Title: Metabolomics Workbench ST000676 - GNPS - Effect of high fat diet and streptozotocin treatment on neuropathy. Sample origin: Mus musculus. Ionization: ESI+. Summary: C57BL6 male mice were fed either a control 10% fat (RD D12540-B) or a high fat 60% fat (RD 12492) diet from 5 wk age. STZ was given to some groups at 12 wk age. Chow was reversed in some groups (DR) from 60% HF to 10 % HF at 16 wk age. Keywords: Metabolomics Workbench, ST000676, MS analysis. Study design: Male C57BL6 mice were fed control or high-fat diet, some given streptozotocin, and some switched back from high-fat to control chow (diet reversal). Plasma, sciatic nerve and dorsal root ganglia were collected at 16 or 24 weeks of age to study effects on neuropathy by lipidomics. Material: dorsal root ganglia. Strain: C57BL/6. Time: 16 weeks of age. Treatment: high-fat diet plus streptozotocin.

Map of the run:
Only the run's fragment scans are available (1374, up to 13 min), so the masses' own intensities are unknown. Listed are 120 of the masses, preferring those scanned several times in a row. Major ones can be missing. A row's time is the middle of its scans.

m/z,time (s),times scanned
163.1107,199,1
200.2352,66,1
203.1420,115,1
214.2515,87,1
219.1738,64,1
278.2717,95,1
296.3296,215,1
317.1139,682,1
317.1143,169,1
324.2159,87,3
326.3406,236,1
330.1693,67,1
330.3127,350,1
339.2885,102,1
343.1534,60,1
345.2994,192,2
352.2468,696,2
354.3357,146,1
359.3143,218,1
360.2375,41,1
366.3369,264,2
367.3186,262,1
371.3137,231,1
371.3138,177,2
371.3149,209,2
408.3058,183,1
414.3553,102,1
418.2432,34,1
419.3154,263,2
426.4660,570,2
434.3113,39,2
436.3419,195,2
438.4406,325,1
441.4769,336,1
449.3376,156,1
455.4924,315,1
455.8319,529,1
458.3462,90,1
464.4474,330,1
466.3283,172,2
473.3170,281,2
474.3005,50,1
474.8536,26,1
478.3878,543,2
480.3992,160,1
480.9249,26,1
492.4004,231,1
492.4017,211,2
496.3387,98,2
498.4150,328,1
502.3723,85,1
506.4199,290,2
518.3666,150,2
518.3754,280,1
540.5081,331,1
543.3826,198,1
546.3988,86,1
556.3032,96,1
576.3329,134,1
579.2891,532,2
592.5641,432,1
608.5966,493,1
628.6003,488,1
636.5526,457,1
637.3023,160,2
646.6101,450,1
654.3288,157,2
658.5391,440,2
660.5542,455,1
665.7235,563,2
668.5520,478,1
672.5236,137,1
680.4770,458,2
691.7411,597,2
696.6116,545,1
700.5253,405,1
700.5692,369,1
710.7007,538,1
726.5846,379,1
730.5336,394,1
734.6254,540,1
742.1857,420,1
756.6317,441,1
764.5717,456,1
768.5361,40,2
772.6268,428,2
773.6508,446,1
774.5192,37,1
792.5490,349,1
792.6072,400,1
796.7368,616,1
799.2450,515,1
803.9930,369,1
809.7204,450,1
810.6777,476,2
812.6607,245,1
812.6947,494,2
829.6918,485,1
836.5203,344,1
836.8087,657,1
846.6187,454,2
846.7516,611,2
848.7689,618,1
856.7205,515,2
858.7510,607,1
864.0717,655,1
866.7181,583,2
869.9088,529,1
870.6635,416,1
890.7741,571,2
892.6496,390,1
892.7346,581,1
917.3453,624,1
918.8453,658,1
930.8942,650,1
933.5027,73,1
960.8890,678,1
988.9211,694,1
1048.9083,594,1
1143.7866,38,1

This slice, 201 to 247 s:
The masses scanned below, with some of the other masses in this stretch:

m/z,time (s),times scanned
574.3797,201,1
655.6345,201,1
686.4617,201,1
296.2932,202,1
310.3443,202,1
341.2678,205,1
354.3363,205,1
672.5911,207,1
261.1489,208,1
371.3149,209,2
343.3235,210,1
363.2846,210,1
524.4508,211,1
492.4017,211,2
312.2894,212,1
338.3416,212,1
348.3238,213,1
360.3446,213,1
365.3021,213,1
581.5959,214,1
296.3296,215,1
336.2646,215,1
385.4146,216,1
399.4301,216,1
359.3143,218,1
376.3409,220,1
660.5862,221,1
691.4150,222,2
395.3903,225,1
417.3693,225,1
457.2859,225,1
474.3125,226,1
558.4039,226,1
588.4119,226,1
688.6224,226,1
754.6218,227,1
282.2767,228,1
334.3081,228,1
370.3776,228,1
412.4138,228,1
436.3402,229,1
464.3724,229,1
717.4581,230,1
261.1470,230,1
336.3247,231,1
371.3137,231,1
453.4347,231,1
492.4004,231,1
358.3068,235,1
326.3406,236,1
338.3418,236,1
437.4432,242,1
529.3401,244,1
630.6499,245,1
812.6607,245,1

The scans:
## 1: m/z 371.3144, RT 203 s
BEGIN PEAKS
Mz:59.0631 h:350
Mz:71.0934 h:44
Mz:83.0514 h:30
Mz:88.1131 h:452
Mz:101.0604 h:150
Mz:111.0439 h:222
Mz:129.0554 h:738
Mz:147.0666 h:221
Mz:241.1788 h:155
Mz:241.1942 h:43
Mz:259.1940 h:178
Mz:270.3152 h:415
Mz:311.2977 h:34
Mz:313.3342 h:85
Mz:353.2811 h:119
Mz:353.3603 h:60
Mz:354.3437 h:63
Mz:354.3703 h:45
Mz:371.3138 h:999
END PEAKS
Ion C22H43O4+, likely [M+H]+ of C22H42O4; structure open.

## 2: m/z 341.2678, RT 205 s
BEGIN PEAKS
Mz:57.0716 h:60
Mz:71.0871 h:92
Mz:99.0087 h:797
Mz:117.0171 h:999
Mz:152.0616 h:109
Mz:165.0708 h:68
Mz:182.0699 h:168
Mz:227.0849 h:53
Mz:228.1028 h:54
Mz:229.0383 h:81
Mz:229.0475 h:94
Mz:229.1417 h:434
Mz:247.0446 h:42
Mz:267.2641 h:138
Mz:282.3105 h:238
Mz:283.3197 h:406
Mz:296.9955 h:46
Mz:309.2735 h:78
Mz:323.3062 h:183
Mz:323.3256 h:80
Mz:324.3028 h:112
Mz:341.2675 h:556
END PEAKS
Ion C20H37O4+, likely [M+H]+ of C20H36O4; structure open.

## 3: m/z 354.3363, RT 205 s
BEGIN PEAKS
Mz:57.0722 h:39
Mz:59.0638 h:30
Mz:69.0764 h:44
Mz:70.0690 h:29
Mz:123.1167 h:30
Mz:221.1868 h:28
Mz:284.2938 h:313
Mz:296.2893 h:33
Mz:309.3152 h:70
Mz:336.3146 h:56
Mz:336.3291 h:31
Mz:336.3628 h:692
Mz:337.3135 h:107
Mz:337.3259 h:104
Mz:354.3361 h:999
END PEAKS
The ion is C22H44NO2+. This scan alone may not settle the call.

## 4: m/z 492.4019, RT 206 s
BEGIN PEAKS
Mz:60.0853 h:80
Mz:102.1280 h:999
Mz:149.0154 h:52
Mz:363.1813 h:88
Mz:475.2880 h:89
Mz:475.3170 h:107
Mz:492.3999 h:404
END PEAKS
Tentative composition C30H54NO4+. This scan alone may not settle the call.

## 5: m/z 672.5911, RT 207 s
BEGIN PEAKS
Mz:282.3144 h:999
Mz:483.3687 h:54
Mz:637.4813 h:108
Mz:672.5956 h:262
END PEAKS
Candidate ion formulas, none certain: C43H78NO4+ 0.54. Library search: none.

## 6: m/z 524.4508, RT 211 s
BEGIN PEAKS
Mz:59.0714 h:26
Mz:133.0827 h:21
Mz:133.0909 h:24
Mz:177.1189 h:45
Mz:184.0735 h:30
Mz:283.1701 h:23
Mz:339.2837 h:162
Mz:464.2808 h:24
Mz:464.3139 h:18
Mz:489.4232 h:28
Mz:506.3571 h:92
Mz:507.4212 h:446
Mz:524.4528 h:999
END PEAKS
Tentative composition C28H62NO7+. This scan alone may not settle the call.

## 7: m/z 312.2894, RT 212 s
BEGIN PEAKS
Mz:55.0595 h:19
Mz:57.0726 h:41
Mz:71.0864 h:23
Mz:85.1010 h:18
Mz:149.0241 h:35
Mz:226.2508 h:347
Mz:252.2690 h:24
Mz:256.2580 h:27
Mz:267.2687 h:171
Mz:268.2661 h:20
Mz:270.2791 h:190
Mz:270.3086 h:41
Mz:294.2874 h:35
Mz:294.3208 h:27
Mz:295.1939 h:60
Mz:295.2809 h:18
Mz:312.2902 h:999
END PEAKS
Losses from the precursor: C2H2O to 270.2791, CH3NO to 267.2687. Low-mass fragments fit 85.1010 C6H13+, 71.0864 C5H11+. No confident formula. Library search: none.

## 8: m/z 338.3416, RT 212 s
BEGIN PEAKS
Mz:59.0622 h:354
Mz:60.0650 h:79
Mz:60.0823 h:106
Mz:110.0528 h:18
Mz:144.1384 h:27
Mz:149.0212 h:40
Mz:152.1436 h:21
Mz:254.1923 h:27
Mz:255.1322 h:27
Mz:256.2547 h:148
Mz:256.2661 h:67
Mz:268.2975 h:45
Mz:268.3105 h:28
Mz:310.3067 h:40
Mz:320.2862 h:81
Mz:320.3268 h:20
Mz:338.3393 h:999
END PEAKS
The ion is C22H44NO+. This scan alone may not settle the call.

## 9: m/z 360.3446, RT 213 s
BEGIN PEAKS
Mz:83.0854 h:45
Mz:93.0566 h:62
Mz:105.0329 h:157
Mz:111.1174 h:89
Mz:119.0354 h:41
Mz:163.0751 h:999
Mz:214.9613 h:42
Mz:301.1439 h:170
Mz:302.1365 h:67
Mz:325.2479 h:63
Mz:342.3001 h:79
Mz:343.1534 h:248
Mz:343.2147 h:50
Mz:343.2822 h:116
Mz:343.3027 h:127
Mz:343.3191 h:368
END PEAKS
The ion is C21H46NO3+. This scan alone may not settle the call.

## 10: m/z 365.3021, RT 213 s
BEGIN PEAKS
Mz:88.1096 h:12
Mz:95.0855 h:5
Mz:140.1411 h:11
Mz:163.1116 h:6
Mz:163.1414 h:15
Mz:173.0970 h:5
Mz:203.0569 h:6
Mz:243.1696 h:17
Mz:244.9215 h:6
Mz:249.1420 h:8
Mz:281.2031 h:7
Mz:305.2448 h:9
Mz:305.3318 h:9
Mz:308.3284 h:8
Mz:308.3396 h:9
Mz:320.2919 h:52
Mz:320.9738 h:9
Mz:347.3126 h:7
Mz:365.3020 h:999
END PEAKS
The ion is C21H42NaO3+. This ion alone may not settle the call.

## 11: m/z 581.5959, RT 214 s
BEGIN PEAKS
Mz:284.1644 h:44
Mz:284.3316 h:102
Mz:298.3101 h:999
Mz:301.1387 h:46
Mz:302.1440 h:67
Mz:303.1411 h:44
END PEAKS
Candidate ion formulas, none certain: C37H77N2O2+ 0.52. If right, neutral C37H76N2O2, [M+H]+. Under C37H77N2O2+: fragment formulas: 298.3101 C19H40NO+, 284.3316 C19H42N+. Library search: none.

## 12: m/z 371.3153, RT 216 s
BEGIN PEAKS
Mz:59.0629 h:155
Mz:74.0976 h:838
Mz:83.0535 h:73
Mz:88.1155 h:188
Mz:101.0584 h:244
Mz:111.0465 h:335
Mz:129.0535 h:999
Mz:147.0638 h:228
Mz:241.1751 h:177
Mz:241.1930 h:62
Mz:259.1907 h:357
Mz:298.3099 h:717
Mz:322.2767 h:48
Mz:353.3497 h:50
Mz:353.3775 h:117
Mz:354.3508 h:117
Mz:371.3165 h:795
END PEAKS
The ion is C22H43O4+. This scan alone may not settle the call.

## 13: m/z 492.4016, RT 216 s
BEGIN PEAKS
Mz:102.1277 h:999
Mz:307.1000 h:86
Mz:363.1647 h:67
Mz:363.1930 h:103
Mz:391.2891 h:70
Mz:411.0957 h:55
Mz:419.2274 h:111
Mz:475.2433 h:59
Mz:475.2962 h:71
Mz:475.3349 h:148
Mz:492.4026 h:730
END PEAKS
Tentative composition C30H54NO4+. This scan alone may not settle the call.
Fragment ions: m/z 102.1277 C6H16N+ | m/z 492.4026 C30H54NO4+ precursor

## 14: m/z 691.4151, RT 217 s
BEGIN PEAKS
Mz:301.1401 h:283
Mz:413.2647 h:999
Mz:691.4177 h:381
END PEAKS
Tentative composition C40H60NaO8+.
Fragment ions: m/z 301.1401 C16H22NaO4+ | m/z 413.2647 C24H38NaO4+ | m/z 691.4177 C40H60NaO8+ precursor

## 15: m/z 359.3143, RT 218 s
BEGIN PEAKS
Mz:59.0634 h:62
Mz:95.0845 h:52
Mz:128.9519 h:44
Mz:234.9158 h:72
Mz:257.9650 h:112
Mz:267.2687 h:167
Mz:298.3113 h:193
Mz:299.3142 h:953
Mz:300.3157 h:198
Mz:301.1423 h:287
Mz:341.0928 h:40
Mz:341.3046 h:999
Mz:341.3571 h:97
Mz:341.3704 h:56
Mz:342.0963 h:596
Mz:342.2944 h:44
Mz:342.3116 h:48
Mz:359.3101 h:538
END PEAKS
A weak lead: MG 18:0, C21H42O4, [M+H]+.

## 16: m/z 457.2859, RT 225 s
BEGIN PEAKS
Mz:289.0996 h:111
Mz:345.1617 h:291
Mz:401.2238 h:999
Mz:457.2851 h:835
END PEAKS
Ion C28H42O3P+, likely [M+H]+ of C28H41O3P; structure open.
Candidates for C28H41O3P [M+H]+, with the chance of each: CC(C)(C)c1cc(C(C)(C)C)c2op(O)oc3c(C(C)(C)C)cc(C(C)(C)C)cc3c2c1: 27% | other: 73%
Fragment ions: m/z 289.0996 C16H18O3P+ | m/z 345.1617 C20H26O3P+ | m/z 401.2238 C24H34O3P+ (loss of C4H8) | m/z 457.2851 C28H42O3P+ precursor

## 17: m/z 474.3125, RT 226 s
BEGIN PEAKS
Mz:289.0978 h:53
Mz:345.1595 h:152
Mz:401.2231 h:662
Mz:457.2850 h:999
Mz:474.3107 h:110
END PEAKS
Appears at about the same time as scan 16, and the two masses fit one molecule, C28H41O3P, as [M+H]+ there and [M+NH4]+ here. That would make the ion C28H45NO3P+.
Fragment ions: m/z 289.0978 C16H18O3P+ | m/z 345.1595 C20H26O3P+ | m/z 401.2231 C24H34O3P+ (loss of C4H11N) | m/z 457.2850 C28H42O3P+ (loss of NH3) | m/z 474.3107 C28H45NO3P+ precursor

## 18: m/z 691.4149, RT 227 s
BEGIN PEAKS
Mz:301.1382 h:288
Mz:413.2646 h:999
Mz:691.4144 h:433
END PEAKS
The ion is C40H60NaO8+. This scan alone may not settle the call.
Fragment ions: m/z 413.2646 C24H38NaO4+ | m/z 691.4144 C40H60NaO8+ precursor

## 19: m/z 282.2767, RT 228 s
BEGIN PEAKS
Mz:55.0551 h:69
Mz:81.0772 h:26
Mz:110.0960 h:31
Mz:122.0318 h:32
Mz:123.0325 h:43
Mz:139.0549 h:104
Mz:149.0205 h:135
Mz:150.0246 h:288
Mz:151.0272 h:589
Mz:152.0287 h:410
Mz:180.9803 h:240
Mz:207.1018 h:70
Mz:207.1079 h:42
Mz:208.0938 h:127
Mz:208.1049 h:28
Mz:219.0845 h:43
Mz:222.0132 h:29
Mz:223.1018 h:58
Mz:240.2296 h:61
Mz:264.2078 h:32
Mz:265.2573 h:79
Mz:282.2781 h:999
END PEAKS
Tentative composition C18H36NO+.

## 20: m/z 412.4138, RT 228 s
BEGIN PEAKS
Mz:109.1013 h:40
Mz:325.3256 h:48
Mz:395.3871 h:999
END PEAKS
Ion C26H54NO2+, likely [M+NH4]+ of C26H50O2; structure open. Class: Fatty Acyls.
Fragment ions: m/z 109.1013 C8H13+ | m/z 395.3871 C26H51O2+ (loss of NH3)

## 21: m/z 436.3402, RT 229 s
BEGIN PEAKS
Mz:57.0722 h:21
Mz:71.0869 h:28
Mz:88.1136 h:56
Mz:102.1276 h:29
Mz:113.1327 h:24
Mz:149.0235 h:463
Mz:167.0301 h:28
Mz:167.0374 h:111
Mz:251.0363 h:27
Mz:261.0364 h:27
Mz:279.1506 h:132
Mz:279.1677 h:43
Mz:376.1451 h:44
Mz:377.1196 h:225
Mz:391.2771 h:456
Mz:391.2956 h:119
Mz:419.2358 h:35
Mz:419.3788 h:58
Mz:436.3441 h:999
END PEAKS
The ion is C26H46NO4+. This scan alone may not settle the call.

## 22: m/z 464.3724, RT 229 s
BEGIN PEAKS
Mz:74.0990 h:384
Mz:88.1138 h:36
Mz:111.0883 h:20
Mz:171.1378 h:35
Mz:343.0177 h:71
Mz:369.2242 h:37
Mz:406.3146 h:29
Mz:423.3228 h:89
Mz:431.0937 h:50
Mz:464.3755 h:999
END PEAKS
Tentative composition C28H50NO4+. This scan alone may not settle the call.

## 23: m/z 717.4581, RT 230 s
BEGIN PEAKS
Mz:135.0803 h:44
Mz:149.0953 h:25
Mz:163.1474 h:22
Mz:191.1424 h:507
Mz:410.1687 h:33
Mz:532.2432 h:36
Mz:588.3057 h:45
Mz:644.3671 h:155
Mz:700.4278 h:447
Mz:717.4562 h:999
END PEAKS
Tentatively Antioxidant TH-1790, Cc1cc(C(C)(C)C)c(O)c(C)c1Cn1c(=O)n(Cc2c(C)cc(C(C)(C)C)c(O)c2C)c(=O)n(Cc2c(C)cc(C(C)(C)C)c(O)c2C)c1=O (C42H57N3O6, [M+NH4]+). Class: Benzene and substituted derivatives.
Candidates for C42H57N3O6 [M+NH4]+, with the chance of each: Antioxidant TH-1790, Cc1cc(C(C)(C)C)c(O)c(C)c1Cn1c(=O)n(Cc2c(C)cc(C(C)(C)C)c(O)c2C)c(=O)n(Cc2c(C)cc(C(C)(C)C)c(O)c2C)c1=O: 65% | other: 35%
Fragment ions: m/z 135.0803 C9H11O+ | m/z 149.0953 C10H13O+ | m/z 163.1474 C12H19+ | m/z 191.1424 C13H19O+ | m/z 410.1687 C22H24N3O5+ | m/z 532.2432 C30H34N3O6+ | m/z 588.3057 C34H42N3O6+ | m/z 644.3671 C38H50N3O6+ (loss of C4H11N) | m/z 700.4278 C42H58N3O6+ (loss of NH3) | m/z 717.4562 C42H61N4O6+ precursor

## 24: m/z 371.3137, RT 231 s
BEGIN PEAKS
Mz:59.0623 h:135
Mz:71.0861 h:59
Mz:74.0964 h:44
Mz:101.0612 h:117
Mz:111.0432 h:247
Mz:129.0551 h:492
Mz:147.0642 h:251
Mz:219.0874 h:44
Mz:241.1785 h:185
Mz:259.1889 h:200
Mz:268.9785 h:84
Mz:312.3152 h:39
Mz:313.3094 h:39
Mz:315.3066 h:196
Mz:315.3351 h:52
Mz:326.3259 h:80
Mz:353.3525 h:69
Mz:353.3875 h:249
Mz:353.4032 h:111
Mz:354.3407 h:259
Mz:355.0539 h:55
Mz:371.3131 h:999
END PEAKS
The ion is C22H43O4+.
Fragment ions: m/z 71.0861 C5H11+ | m/z 111.0432 C6H7O2+ | m/z 129.0551 C6H9O3+ | m/z 147.0642 C6H11O4+ | m/z 241.1785 C14H25O3+ | m/z 259.1889 C14H27O4+ | m/z 313.3094 C20H41O2+ (loss of C2H2O2) | m/z 371.3131 C22H43O4+ precursor

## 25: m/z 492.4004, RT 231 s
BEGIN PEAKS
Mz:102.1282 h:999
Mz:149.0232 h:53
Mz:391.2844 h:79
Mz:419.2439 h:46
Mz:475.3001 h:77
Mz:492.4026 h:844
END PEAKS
Tentative composition C30H54NO4+. This scan alone may not settle the call.
Fragment ions: m/z 102.1282 C6H16N+ | m/z 149.0232 C8H5O3+ | m/z 391.2844 C24H39O4+ | m/z 492.4026 C30H54NO4+ precursor

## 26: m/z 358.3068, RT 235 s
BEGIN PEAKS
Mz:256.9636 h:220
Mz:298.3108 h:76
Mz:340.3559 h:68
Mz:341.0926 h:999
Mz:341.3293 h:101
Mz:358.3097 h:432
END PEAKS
Tentative composition C22H41NNaO+. This ion alone may not settle the call. Much of the strong signal is not assigned to this ion.

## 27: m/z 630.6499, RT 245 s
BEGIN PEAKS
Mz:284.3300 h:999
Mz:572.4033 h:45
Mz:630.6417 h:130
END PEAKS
Candidate ion formulas, none certain: C43H84NO+ 0.21. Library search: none.

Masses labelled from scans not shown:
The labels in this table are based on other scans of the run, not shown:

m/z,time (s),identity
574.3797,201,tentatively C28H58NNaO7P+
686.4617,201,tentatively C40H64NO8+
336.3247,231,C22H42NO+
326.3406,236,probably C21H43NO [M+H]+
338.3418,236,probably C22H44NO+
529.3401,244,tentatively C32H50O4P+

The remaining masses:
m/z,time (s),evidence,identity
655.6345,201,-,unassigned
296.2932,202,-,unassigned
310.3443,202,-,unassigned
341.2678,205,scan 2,probably C20H36O4 [M+H]+
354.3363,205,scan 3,probably C22H44NO2+
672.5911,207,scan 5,unassigned
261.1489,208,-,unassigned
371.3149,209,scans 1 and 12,probably C22H42O4 [M+H]+
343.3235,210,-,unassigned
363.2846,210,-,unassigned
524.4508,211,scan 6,tentatively C28H62NO7+
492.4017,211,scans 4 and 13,tentatively C30H54NO4+
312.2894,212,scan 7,unassigned
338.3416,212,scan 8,probably C22H44NO+
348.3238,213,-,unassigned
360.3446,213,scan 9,probably C21H46NO3+
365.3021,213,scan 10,probably C21H42NaO3+
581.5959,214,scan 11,unassigned
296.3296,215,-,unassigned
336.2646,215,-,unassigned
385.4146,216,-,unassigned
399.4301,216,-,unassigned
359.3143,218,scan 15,"tentatively MG 18:0, C21H42O4 [M+H]+"
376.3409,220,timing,probably [M+NH4]+ of the molecule that gives 359.3143 (tentatively MG 18:0)
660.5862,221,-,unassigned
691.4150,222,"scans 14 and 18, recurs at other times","tentatively C40H60NaO8+ (perhaps background, or a peak's tail)"
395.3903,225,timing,probably [M+H]+ of the molecule that gives 412.4138 (C26H50O2)
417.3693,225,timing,probably [M+Na]+ of the molecule that gives 412.4138 (C26H50O2)
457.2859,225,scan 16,probably C28H41O3P [M+H]+
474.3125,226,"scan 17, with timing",probably [M+NH4]+ of the molecule that gives 457.2859 (C28H41O3P)
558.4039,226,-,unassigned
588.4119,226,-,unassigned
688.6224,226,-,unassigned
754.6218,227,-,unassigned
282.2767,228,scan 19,tentatively C18H36NO+
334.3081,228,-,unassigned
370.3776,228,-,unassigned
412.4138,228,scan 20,probably C26H50O2 [M+NH4]+
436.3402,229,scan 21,probably C26H46NO4+
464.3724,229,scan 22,tentatively C28H50NO4+
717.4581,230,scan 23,"tentatively Antioxidant TH-1790, C42H57N3O6 [M+NH4]+, usually a lab contaminant"
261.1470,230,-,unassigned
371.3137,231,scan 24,C22H43O4+
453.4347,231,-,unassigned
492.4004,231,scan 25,tentatively C30H54NO4+
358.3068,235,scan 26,tentatively C22H41NNaO+ (the spectrum may be mixed)
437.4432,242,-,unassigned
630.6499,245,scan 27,unassigned
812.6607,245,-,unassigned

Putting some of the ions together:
- At 218 s, 2 masses probably come from one molecule, tentatively MG 18:0 (C21H42O4): 359.3143 [M+H]+ and 376.3409 [M+NH4]+.
- At 225 s, 2 masses probably come from one molecule, C28H41O3P: 457.2859 [M+H]+ and 474.3125 [M+NH4]+.
- At 228 s, 3 masses probably come from one molecule, C26H50O2: 412.4138 [M+NH4]+, 395.3903 [M+H]+ and 417.3693 [M+Na]+.